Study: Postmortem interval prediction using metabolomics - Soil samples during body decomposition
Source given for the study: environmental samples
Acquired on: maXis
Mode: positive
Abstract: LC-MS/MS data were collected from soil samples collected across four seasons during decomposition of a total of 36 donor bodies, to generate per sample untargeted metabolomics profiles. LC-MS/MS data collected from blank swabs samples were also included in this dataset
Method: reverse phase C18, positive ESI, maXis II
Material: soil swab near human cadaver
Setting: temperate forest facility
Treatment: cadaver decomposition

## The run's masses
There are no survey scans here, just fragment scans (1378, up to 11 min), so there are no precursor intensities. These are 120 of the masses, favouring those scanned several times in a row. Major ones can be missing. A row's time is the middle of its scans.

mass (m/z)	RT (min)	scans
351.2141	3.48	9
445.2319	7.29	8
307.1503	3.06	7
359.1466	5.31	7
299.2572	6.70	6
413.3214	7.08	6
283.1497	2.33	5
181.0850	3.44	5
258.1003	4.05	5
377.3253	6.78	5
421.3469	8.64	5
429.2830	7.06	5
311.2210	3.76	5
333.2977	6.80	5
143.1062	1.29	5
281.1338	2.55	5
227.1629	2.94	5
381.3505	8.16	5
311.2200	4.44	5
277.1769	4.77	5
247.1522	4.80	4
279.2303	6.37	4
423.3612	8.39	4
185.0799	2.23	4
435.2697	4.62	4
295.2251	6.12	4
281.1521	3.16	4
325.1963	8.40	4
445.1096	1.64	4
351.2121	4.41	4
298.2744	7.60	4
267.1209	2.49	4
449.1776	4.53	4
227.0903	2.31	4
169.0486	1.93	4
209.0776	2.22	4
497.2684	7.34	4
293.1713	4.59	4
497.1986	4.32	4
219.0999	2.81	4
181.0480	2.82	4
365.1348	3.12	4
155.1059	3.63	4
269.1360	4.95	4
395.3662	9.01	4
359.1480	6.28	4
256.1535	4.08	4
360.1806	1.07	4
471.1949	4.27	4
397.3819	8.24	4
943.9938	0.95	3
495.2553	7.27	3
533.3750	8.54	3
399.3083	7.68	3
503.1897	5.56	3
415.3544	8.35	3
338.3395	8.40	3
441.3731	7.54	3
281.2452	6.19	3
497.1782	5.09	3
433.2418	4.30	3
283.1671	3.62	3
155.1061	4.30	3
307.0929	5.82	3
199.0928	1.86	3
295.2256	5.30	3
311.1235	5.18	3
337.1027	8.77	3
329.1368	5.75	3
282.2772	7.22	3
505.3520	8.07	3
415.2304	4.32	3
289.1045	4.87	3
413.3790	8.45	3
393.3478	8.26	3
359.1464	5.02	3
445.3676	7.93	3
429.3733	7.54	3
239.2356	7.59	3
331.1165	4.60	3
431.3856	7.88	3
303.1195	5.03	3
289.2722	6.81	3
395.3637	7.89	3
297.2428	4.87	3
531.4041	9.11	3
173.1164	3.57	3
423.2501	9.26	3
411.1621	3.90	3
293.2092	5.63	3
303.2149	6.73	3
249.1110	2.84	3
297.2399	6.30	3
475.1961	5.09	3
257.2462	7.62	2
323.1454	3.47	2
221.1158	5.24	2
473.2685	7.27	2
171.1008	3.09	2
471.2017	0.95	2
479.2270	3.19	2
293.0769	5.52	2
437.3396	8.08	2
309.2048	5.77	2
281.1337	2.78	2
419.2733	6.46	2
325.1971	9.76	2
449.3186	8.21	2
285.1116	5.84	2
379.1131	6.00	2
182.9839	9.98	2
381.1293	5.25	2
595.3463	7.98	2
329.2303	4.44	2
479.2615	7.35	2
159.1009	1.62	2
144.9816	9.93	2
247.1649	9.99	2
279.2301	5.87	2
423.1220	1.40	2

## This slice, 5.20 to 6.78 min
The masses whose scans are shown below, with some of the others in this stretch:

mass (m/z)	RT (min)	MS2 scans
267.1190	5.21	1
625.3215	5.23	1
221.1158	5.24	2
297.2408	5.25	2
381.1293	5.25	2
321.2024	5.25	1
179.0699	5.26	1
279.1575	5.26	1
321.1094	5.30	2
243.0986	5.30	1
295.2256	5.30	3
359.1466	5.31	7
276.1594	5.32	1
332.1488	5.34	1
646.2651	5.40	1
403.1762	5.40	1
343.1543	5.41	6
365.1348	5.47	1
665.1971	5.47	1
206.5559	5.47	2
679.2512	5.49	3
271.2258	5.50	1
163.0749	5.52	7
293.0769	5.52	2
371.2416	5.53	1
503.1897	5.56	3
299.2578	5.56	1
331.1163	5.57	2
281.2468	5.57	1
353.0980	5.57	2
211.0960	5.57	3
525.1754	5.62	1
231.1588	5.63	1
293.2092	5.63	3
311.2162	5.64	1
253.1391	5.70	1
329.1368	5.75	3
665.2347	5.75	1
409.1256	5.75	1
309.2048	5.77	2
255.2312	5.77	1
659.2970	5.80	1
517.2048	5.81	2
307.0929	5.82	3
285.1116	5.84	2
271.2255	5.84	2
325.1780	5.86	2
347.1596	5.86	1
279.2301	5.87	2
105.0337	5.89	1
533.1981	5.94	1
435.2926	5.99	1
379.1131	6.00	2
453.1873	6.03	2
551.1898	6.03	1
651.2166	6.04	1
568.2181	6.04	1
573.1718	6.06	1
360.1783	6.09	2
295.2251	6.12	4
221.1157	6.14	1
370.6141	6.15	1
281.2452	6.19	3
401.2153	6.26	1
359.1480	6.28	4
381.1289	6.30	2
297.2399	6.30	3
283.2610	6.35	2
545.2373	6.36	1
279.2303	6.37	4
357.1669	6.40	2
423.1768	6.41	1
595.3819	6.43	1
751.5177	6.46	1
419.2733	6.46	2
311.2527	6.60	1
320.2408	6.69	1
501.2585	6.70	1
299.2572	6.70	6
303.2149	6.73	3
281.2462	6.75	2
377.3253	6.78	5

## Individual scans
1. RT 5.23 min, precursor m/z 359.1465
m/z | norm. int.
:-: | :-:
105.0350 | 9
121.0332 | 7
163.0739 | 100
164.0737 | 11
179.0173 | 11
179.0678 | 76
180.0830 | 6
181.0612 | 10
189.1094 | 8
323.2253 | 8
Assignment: C20H23O6+; most likely C20H22O6 as [M+H]+. No structure assigned. Some main peaks are unassigned, so the spectrum may be mixed.

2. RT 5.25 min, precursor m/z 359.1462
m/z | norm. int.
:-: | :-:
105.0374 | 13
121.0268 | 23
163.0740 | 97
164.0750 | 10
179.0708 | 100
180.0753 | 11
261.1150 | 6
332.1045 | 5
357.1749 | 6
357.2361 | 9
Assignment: C20H23O6+; most likely C20H22O6 as [M+H]+. No structure assigned. A better scan would help confirm this.
Peaks: 261.1150: C15H17O4+; 179.0708: C10H11O3+; 163.0740: C10H11O2+; 121.0268: C7H5O2+

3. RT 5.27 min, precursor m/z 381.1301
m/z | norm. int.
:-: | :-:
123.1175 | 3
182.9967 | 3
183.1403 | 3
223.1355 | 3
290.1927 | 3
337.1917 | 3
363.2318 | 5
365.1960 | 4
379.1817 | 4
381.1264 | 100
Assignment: Elutes with scan 1, and together they fit one molecule, C20H22O6, as [M+H]+ there and [M+Na]+ here. That would make the ion C20H22NaO6+.

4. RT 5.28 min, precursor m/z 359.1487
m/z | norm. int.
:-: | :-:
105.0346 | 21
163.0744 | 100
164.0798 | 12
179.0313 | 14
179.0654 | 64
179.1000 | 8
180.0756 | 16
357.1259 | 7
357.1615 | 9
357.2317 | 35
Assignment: Ion formula probably C20H23O6+. Some main peaks are unassigned, so the spectrum may be mixed.

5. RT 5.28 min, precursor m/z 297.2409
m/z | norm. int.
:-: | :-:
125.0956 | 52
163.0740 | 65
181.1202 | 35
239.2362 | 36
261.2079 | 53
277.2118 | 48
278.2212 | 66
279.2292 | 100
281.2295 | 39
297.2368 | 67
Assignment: Candidate ion formulas, none certain: C18H33O3+ 0.85. If right, neutral C18H32O3, [M+H]+. If C18H33O3+: peaks explained: 279.2292 C18H31O2+, 239.2362 C16H31O+, 181.1202 C11H17O2+, 125.0956 C8H13O+. Neutral losses: H2O to 279.2292.

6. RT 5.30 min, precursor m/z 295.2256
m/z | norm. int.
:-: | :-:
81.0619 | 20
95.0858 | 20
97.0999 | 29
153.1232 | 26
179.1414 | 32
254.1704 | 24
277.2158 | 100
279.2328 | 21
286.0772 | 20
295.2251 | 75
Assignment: Ion formula probably C18H31O3+.

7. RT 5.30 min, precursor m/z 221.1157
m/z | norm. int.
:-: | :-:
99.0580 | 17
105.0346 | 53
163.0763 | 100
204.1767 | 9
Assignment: C13H17O3+; most likely C13H16O3 as [M+H]+. No structure assigned.
Peaks: 163.0763: C10H11O2+; 105.0346: C7H5O+

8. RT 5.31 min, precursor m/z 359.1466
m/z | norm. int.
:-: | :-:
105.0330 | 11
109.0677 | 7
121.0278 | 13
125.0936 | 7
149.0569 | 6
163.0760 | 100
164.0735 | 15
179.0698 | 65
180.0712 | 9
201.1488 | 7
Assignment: C20H23O6+; most likely C20H22O6 as [M+H]+. No structure assigned. Likely class: Benzene and substituted derivatives.
Peaks: 179.0698: C10H11O3+; 163.0760: C10H11O2+; 121.0278: C7H5O2+; 105.0330: C7H5O+

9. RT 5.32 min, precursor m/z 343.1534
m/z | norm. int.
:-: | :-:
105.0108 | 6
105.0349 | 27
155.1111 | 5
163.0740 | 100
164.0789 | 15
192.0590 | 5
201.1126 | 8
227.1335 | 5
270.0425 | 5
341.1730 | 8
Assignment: [M+H]+ of C20H22O5; best candidate, uncertain: Di(propylene glycol) dibenzoate, CC(COCC(C)OC(=O)c1ccccc1)OC(=O)c1ccccc1. Likely class: Benzene and substituted derivatives.
Chance of each structure for C20H22O5 [M+H]+: Di(propylene glycol) dibenzoate, CC(COCC(C)OC(=O)c1ccccc1)OC(=O)c1ccccc1 0.52; 2-(2-benzoyloxypropoxy)propyl benzoate, CC(COC(=O)c1ccccc1)OCC(C)OC(=O)c1ccccc1 0.08; 3-(3-benzoyloxypropoxy)propyl benzoate, O=C(OCCCOCCCOC(=O)c1ccccc1)c1ccccc1 0.07; none of these 0.33
Peaks: 201.1126: C10H17O4+; 163.0740: C10H11O2+; 105.0349: C7H5O+

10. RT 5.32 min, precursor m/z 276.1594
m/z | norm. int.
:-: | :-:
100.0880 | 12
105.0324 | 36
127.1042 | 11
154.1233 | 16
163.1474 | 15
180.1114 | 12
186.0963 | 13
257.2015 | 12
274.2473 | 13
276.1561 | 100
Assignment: Candidate ion formulas, none certain: C16H22NO3+ 0.08.

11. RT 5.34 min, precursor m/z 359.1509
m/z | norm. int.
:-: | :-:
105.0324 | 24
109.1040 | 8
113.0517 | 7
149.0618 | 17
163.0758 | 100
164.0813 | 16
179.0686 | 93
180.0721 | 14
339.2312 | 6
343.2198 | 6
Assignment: C20H23O6+; most likely C20H22O6 as [M+H]+. No structure assigned. A better scan would help confirm this.
Peaks: 179.0686: C10H11O3+; 163.0758: C10H11O2+; 105.0324: C7H5O+

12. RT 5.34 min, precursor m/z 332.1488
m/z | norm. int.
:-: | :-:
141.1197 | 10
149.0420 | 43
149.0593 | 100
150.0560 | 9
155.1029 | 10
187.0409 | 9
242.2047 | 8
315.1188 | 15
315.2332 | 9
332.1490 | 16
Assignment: Ion formula probably C18H22NO5+.
Peaks: 332.1490: C18H22NO5+ precursor; 315.1188: C18H19O5+; 187.0409: C11H7O3+; 150.0560: C8H8NO2+; 149.0593: C9H9O2+

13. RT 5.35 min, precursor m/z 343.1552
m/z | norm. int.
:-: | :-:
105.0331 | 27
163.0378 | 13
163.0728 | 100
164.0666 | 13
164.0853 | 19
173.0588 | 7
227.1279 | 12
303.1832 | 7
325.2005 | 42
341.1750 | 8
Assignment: Ion formula probably C20H23O5+. Some main peaks are unassigned, so the spectrum may be mixed.

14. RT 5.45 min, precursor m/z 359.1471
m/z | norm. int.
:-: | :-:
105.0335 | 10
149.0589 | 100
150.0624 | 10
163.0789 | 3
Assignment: Likely Triethylene glycol dibenzoate, O=C(OCCOCCOCCOC(=O)c1ccccc1)c1ccccc1 (C20H22O6, [M+H]+).
Chance of each structure for C20H22O6 [M+H]+: Triethylene glycol dibenzoate, O=C(OCCOCCOCCOC(=O)c1ccccc1)c1ccccc1 0.89; none of these 0.11
Peaks: 149.0589: C9H9O2+ (*CCOC(=O)c1ccccc1); 105.0335: C7H5O+ benzoyl

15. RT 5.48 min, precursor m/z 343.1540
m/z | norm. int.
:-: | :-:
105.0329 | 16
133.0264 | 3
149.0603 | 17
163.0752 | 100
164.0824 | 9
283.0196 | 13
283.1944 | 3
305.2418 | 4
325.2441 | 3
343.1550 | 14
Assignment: [M+H]+ of C20H22O5; best candidate, uncertain: Di(propylene glycol) dibenzoate, CC(COCC(C)OC(=O)c1ccccc1)OC(=O)c1ccccc1.
Chance of each structure for C20H22O5 [M+H]+: Di(propylene glycol) dibenzoate, CC(COCC(C)OC(=O)c1ccccc1)OC(=O)c1ccccc1 0.52; 2-(2-benzoyloxypropoxy)propyl benzoate, CC(COC(=O)c1ccccc1)OCC(C)OC(=O)c1ccccc1 0.05; none of these 0.43
Peaks: 343.1550: C20H23O5+ precursor; 163.0752: C10H11O2+; 149.0603: C9H9O2+; 105.0329: C7H5O+

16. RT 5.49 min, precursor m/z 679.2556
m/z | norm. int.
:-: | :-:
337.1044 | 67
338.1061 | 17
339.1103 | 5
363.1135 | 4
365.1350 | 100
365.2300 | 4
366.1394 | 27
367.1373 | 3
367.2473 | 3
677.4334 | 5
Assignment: Candidate ion formulas, none certain: C33H43O15+ 0.33.

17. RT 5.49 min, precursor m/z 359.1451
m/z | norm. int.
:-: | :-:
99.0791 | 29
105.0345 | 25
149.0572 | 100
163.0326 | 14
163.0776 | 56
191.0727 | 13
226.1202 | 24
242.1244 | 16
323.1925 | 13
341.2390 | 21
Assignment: The ion is C20H23O6+. A better scan would help confirm this. Some main peaks are unassigned, so the spectrum may be mixed.

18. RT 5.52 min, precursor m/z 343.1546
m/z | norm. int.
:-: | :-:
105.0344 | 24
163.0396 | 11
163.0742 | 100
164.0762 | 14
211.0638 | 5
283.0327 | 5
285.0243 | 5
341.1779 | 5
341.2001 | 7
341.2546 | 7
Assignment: [M+H]+ of C20H22O5; best candidate, uncertain: Di(propylene glycol) dibenzoate, CC(COCC(C)OC(=O)c1ccccc1)OC(=O)c1ccccc1. A better scan would help confirm this.
Chance of each structure for C20H22O5 [M+H]+: Di(propylene glycol) dibenzoate, CC(COCC(C)OC(=O)c1ccccc1)OC(=O)c1ccccc1 0.50; 3-(3-benzoyloxypropoxy)propyl benzoate, O=C(OCCCOCCCOC(=O)c1ccccc1)c1ccccc1 0.06; 2-(2-benzoyloxypropoxy)propyl benzoate, CC(COC(=O)c1ccccc1)OCC(C)OC(=O)c1ccccc1 0.06; none of these 0.38
Peaks: 163.0742: C10H11O2+; 163.0396: C9H7O3+; 105.0344: C7H5O+

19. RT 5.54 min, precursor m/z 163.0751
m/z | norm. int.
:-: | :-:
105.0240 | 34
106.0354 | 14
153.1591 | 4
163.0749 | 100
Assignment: Ion formula probably C10H11O2+. A better scan would help confirm this.

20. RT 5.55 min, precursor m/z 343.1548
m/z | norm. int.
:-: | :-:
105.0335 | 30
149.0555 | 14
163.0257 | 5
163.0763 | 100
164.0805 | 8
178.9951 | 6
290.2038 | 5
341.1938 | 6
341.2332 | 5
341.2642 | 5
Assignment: [M+H]+ of C20H22O5; best candidate, uncertain: Di(propylene glycol) dibenzoate, CC(COCC(C)OC(=O)c1ccccc1)OC(=O)c1ccccc1. Likely class: Benzene and substituted derivatives.
Chance of each structure for C20H22O5 [M+H]+: Di(propylene glycol) dibenzoate, CC(COCC(C)OC(=O)c1ccccc1)OC(=O)c1ccccc1 0.52; 2-(2-benzoyloxypropoxy)propyl benzoate, CC(COC(=O)c1ccccc1)OCC(C)OC(=O)c1ccccc1 0.10; 3-(3-benzoyloxypropoxy)propyl benzoate, O=C(OCCCOCCCOC(=O)c1ccccc1)c1ccccc1 0.07; none of these 0.31
Peaks: 163.0763: C10H11O2+; 105.0335: C7H5O+

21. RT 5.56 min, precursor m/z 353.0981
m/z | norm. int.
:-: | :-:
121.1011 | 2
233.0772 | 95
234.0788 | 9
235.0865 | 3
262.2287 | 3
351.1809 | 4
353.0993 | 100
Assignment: C18H18NaO6+; most likely C18H18O6 as [M+Na]+. No structure assigned. A better scan would help confirm this.
Chance of each structure for C18H18O6 [M+Na]+: O=C(OCCOCCOC(=O)c1ccccc1O)c1ccccc1 (in silico) 0.18; none of these 0.82
Peaks: 353.0993: C18H18NaO6+ precursor; 233.0772: C11H14NaO4+

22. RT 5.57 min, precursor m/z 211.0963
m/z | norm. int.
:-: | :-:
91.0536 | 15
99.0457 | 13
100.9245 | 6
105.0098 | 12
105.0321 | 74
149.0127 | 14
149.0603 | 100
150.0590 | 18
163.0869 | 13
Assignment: Likely 2-(2-Hydroxyethoxy)ethyl benzoate, O=C(OCCOCCO)c1ccccc1 (C11H14O4, [M+H]+). Likely class: Benzene and substituted derivatives.
Chance of each structure for C11H14O4 [M+H]+: 2-(2-Hydroxyethoxy)ethyl benzoate, O=C(OCCOCCO)c1ccccc1 0.73; none of these 0.27
Peaks: 149.0603: C9H9O2+ (*CCOC(=O)c1ccccc1); 105.0321: C7H5O+ benzoyl; 99.0457: C5H7O2+; 91.0536: C7H7+

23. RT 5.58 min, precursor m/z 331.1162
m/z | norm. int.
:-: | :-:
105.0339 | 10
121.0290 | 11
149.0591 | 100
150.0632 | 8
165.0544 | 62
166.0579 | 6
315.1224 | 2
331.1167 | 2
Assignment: Appears at about the same time as scan 21, and the two masses fit one molecule, C18H18O6, as [M+Na]+ there and [M+H]+ here. The ion is then C18H19O6+.
Chance of each structure for C18H18O6 [M+H]+: O=C(OCCOCCOC(=O)c1ccc(O)cc1)c1ccccc1 (in silico) 0.17; O=C(OCCOCCOC(=O)c1ccccc1O)c1ccccc1 (in silico) 0.06; none of these 0.77
Peaks: 331.1167: C18H19O6+ precursor; 165.0544: C9H9O3+; 149.0591: C9H9O2+; 121.0290: C7H5O2+; 105.0339: C7H5O+

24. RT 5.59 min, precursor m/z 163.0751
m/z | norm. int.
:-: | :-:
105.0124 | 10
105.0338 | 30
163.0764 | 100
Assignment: C10H11O2+; most likely C10H10O2 as [M+H]+. No structure assigned. A better scan would help confirm this.
Chance of each structure for C10H10O2 [M+H]+: Benzoylacetone, CC(=O)CC(=O)c1ccccc1 0.43; Allyl benzoate, C=CCOC(=O)c1ccccc1 0.14; none of these 0.43
Peaks: 163.0764: C10H11O2+ precursor; 105.0338: C7H5O+

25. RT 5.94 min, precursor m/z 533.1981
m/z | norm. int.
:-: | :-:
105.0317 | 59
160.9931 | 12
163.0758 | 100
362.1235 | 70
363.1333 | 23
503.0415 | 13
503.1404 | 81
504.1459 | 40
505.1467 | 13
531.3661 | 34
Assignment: Ion formula probably C26H26FN8O4+. The call may need more than this one scan.
Chance of each structure for C26H25FN8O4 [M+H]+: C#CCN(Cc1cc2c(=O)[nH]c(C)nc2cc1C)c1ccc(C(=O)NC(CCc2nn[nH]n2)C(=O)O)c(F)c1 0.36; none of these 0.64

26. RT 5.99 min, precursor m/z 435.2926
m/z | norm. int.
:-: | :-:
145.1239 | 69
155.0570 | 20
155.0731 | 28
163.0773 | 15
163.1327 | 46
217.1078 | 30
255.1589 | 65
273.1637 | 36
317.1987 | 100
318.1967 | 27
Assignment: Tentatively Bis[2-(2-butoxyethoxy)ethyl] hexandioate, CCCCOCCOCCOC(=O)CCCCC(=O)OCCOCCOCCCC or a related isomer (C22H42O8, [M+H]+).

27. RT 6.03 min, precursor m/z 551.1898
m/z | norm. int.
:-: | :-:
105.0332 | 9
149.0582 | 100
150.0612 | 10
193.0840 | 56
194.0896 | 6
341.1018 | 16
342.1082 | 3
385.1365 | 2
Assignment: C30H31O10+; most likely C30H30O10 as [M+H]+. No structure assigned. Likely class: Benzene and substituted derivatives.
Chance of each structure for C30H30O10 [M+H]+: O=C(OCCOCCOC(=O)c1ccccc1C(=O)OCCOCCOC(=O)c1ccccc1)c1ccccc1 (in silico) 0.22; none of these 0.78
Peaks: 341.1018: C19H17O6+; 193.0840: C11H13O3+; 149.0582: C9H9O2+; 105.0332: C7H5O+

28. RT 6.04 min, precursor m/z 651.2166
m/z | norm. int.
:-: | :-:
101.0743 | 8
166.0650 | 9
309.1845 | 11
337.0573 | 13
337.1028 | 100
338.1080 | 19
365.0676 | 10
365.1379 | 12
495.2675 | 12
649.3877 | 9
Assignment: Likely Diethylene glycol dibenzoate, O=C(OCCOCCOC(=O)c1ccccc1)c1ccccc1 (C18H18O5, [2M+Na]+). This ion alone may not settle the call.
Peaks: 365.0676: C20H13O7+; 337.0573: C15H13O9+

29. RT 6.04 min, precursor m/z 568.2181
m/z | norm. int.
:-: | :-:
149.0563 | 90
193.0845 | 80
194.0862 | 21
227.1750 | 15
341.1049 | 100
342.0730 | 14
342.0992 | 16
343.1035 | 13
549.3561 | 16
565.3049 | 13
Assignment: Elutes with scan 27, and together they fit one molecule, C30H30O10, as [M+H]+ there and [M+NH4]+ here. That would make the ion C30H34NO10+.
Peaks: 343.1035: C15H19O9+; 342.0992: C18H16NO6+; 193.0845: C11H13O3+

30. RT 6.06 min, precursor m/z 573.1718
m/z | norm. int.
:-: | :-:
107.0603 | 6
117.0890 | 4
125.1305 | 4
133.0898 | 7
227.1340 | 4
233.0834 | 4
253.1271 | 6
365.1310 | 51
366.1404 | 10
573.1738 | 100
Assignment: Elutes with scan 27, and together they fit one molecule, C30H30O10, as [M+H]+ there and [M+Na]+ here. The ion is then C30H30NaO10+.
Peaks: 573.1738: C30H30NaO10+ precursor; 253.1271: C10H21O7+; 233.0834: C13H13O4+

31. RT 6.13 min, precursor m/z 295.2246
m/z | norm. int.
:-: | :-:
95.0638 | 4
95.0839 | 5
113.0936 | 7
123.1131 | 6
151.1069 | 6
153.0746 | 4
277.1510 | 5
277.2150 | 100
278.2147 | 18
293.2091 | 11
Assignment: The ion is C18H31O3+.
Peaks: 277.2150: C18H29O2+; 95.0839: C7H11+

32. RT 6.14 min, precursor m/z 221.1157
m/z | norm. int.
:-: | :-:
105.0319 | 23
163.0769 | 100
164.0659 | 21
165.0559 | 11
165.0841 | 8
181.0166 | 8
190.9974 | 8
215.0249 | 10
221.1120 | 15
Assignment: The ion is C13H17O3+.
Peaks: 165.0559: C9H9O3+; 163.0769: C10H11O2+; 105.0319: C7H5O+

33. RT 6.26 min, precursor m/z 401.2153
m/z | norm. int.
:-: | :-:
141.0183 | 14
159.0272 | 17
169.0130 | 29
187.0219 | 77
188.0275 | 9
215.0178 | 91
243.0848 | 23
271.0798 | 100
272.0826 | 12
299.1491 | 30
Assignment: C20H33O8+; most likely C20H32O8 as [M+H]+. No structure assigned. Likely class: Carboxylic acids and derivatives.
Peaks: 299.1491: C15H23O6+; 271.0798: C12H15O7+; 243.0848: C11H15O6+; 215.0178: C8H7O7+; 187.0219: C7H7O6+; 169.0130: C7H5O5+; 159.0272: C6H7O5+; 141.0183: C6H5O4+

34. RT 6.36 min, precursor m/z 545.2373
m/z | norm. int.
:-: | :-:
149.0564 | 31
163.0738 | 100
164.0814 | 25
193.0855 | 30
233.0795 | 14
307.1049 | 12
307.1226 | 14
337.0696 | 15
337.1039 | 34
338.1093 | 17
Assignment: Candidate ion formulas, none certain: C33H34N2NaO4+ 0.28.

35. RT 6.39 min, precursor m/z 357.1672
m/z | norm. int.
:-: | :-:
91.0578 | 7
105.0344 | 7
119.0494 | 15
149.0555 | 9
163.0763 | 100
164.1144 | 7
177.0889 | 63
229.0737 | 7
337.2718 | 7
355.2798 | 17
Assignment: C21H25O5+; most likely C21H24O5 as [M+H]+. No structure assigned.
Peaks: 177.0889: C11H13O2+; 163.0763: C10H11O2+; 119.0494: C8H7O+; 105.0344: C7H5O+

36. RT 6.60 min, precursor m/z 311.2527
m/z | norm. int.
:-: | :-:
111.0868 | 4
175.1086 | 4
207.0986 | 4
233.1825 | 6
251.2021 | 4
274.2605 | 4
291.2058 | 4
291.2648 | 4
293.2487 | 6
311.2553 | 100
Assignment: Ion formula probably C17H36NaO3+. This ion alone may not settle the call.

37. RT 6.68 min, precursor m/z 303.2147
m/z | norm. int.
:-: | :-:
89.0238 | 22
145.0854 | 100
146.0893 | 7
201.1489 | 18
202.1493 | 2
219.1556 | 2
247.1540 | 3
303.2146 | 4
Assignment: Likely dibutyl 2-butoxybutanedioate, CCCCOC(=O)CC(OCCCC)C(=O)OCCCC (C16H30O5, [M+H]+).
Chance of each structure for C16H30O5 [M+H]+: dibutyl 2-butoxybutanedioate, CCCCOC(=O)CC(OCCCC)C(=O)OCCCC 0.72; bis(2-methylpropyl) 2-(2-methylpropoxy)butanedioate, CC(C)COC(=O)CC(OCC(C)C)C(=O)OCC(C)C 0.03; none of these 0.25
Peaks: 303.2146: C16H31O5+ precursor; 201.1489: C11H21O3+; 145.0854: C7H13O3+; 89.0238: C3H5O3+

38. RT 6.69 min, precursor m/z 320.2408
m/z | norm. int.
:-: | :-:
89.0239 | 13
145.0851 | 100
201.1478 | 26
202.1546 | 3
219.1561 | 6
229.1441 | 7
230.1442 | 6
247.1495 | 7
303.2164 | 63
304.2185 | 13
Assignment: Elutes with scan 37, and together they fit one molecule, C16H30O5, as [M+H]+ there and [M+NH4]+ here. That would make the ion C16H34NO5+.
Peaks: 303.2164: C16H31O5+; 201.1478: C11H21O3+; 145.0851: C7H13O3+; 89.0239: C3H5O3+

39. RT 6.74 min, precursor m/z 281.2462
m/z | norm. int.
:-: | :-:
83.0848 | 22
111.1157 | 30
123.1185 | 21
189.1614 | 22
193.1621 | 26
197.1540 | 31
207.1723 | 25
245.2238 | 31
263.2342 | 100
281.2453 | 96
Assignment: The ion is C18H33O2+.
Peaks: 281.2453: C18H33O2+ precursor; 263.2342: C18H31O+; 245.2238: C18H29+; 207.1723: C14H23O+; 197.1540: C12H21O2+; 123.1185: C9H15+; 111.1157: C8H15+; 83.0848: C6H11+

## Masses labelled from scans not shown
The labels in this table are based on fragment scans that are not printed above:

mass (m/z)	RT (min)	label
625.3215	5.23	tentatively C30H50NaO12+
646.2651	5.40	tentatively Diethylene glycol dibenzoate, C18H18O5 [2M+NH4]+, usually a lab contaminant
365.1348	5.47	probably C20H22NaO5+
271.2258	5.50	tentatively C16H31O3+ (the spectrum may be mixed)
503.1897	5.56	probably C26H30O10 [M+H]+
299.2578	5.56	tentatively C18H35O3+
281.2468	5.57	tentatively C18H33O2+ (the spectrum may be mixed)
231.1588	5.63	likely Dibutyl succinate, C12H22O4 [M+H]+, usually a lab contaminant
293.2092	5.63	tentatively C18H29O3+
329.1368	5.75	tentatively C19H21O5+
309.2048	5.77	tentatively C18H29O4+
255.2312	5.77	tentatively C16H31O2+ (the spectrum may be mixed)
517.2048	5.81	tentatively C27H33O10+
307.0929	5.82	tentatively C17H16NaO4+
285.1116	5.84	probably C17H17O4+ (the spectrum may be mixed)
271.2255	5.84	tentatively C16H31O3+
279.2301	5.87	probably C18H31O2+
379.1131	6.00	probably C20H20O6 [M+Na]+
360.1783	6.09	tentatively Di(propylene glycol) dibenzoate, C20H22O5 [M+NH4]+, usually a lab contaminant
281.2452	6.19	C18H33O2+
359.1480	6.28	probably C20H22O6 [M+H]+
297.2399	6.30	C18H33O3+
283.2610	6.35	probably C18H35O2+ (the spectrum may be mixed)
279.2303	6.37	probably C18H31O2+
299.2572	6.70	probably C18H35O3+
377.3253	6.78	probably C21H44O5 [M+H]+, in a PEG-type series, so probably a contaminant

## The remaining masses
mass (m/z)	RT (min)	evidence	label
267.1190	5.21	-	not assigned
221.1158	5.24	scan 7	probably C13H16O3 [M+H]+
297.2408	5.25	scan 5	not assigned
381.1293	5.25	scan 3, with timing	probably [M+Na]+ of the molecule that gives 359.1466 (likely Triethylene glycol dibenzoate), usually a lab contaminant
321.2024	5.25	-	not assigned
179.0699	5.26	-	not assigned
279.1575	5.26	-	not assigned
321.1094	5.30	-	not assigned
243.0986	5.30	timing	probably [M+Na]+ of the molecule that gives 221.1158 (C13H16O3)
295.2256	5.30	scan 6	tentatively C18H31O3+
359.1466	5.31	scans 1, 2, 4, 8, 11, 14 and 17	likely Triethylene glycol dibenzoate, C20H22O6 [M+H]+, usually a lab contaminant
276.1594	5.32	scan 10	not assigned
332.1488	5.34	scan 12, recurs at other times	tentatively C18H22NO5+ (perhaps background, or a peak's tail)
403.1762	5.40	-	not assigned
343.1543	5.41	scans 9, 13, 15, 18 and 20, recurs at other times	tentatively Di(propylene glycol) dibenzoate, C20H22O5 [M+H]+, usually a lab contaminant (perhaps background, or a peak's tail)
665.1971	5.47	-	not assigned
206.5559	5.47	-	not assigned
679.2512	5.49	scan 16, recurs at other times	not assigned (perhaps background, or a peak's tail)
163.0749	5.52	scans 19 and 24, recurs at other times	probably C10H10O2 [M+H]+ (perhaps background, or a peak's tail)
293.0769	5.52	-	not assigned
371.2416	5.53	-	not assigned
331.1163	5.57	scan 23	probably C18H18O6 [M+H]+
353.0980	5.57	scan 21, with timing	probably [M+Na]+ of the molecule that gives 331.1163 (C18H18O6)
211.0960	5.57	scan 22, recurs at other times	likely 2-(2-Hydroxyethoxy)ethyl benzoate, C11H14O4 [M+H]+, usually a lab contaminant (perhaps background, or a peak's tail)
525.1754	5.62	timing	probably [M+Na]+ of the molecule that gives 503.1897 (C26H30O10)
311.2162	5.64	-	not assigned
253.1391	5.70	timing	probably [M+Na]+ of the molecule that gives 231.1588 (likely Dibutyl succinate), usually a lab contaminant
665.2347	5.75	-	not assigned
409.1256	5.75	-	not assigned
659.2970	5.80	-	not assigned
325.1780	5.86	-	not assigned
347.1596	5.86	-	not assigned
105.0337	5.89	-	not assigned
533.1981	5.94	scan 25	tentatively C26H26FN8O4+
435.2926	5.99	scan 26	tentatively Bis[2-(2-butoxyethoxy)ethyl] hexandioate or an isomer, C22H42O8 [M+H]+, usually a lab contaminant
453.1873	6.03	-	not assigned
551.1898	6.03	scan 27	probably C30H30O10 [M+H]+
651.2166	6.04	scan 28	likely Diethylene glycol dibenzoate, C18H18O5 [2M+Na]+, usually a lab contaminant
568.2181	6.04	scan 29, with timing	probably [M+NH4]+ of the molecule that gives 551.1898 (C30H30O10)
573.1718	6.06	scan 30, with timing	probably [M+Na]+ of the molecule that gives 551.1898 (C30H30O10)
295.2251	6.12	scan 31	C18H31O3+
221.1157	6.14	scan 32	C13H17O3+
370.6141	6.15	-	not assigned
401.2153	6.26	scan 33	probably C20H32O8 [M+H]+
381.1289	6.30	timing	probably [M+Na]+ of the molecule that gives 359.1480 (C20H22O6)
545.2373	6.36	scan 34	not assigned
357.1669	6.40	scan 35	probably C21H24O5 [M+H]+
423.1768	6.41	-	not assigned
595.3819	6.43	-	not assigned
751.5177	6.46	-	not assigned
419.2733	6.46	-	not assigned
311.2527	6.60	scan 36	tentatively C17H36NaO3+
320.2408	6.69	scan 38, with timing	probably [M+NH4]+ of the molecule that gives 303.2149 (likely dibutyl 2-butoxybutanedioate), usually a lab contaminant
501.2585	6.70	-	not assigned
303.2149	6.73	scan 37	likely dibutyl 2-butoxybutanedioate, C16H30O5 [M+H]+, usually a lab contaminant
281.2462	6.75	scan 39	C18H33O2+

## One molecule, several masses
- At 5.24 min, 2 masses probably come from one molecule, C13H16O3: 221.1158 [M+H]+ and 243.0986 [M+Na]+.
- At 5.31 min, 2 masses probably come from one molecule, likely Triethylene glycol dibenzoate (C20H22O6), usually a lab contaminant: 359.1466 [M+H]+ and 381.1293 [M+Na]+.
- At 5.56 min, 2 masses probably come from one molecule, C26H30O10: 503.1897 [M+H]+ and 525.1754 [M+Na]+.
- At 5.57 min, 2 masses probably come from one molecule, C18H18O6: 331.1163 [M+H]+ and 353.0980 [M+Na]+.
- At 5.63 min, 2 masses probably come from one molecule, likely Dibutyl succinate (C12H22O4), usually a lab contaminant: 231.1588 [M+H]+ and 253.1391 [M+Na]+.
- At 6.03 min, 3 masses probably come from one molecule, C30H30O10: 551.1898 [M+H]+, 573.1718 [M+Na]+ and 568.2181 [M+NH4]+.
- At 6.28 min, 2 masses probably come from one molecule, C20H22O6: 359.1480 [M+H]+ and 381.1289 [M+Na]+.
- At 6.73 min, 2 masses probably come from one molecule, likely dibutyl 2-butoxybutanedioate (C16H30O5), usually a lab contaminant: 303.2149 [M+H]+ and 320.2408 [M+NH4]+.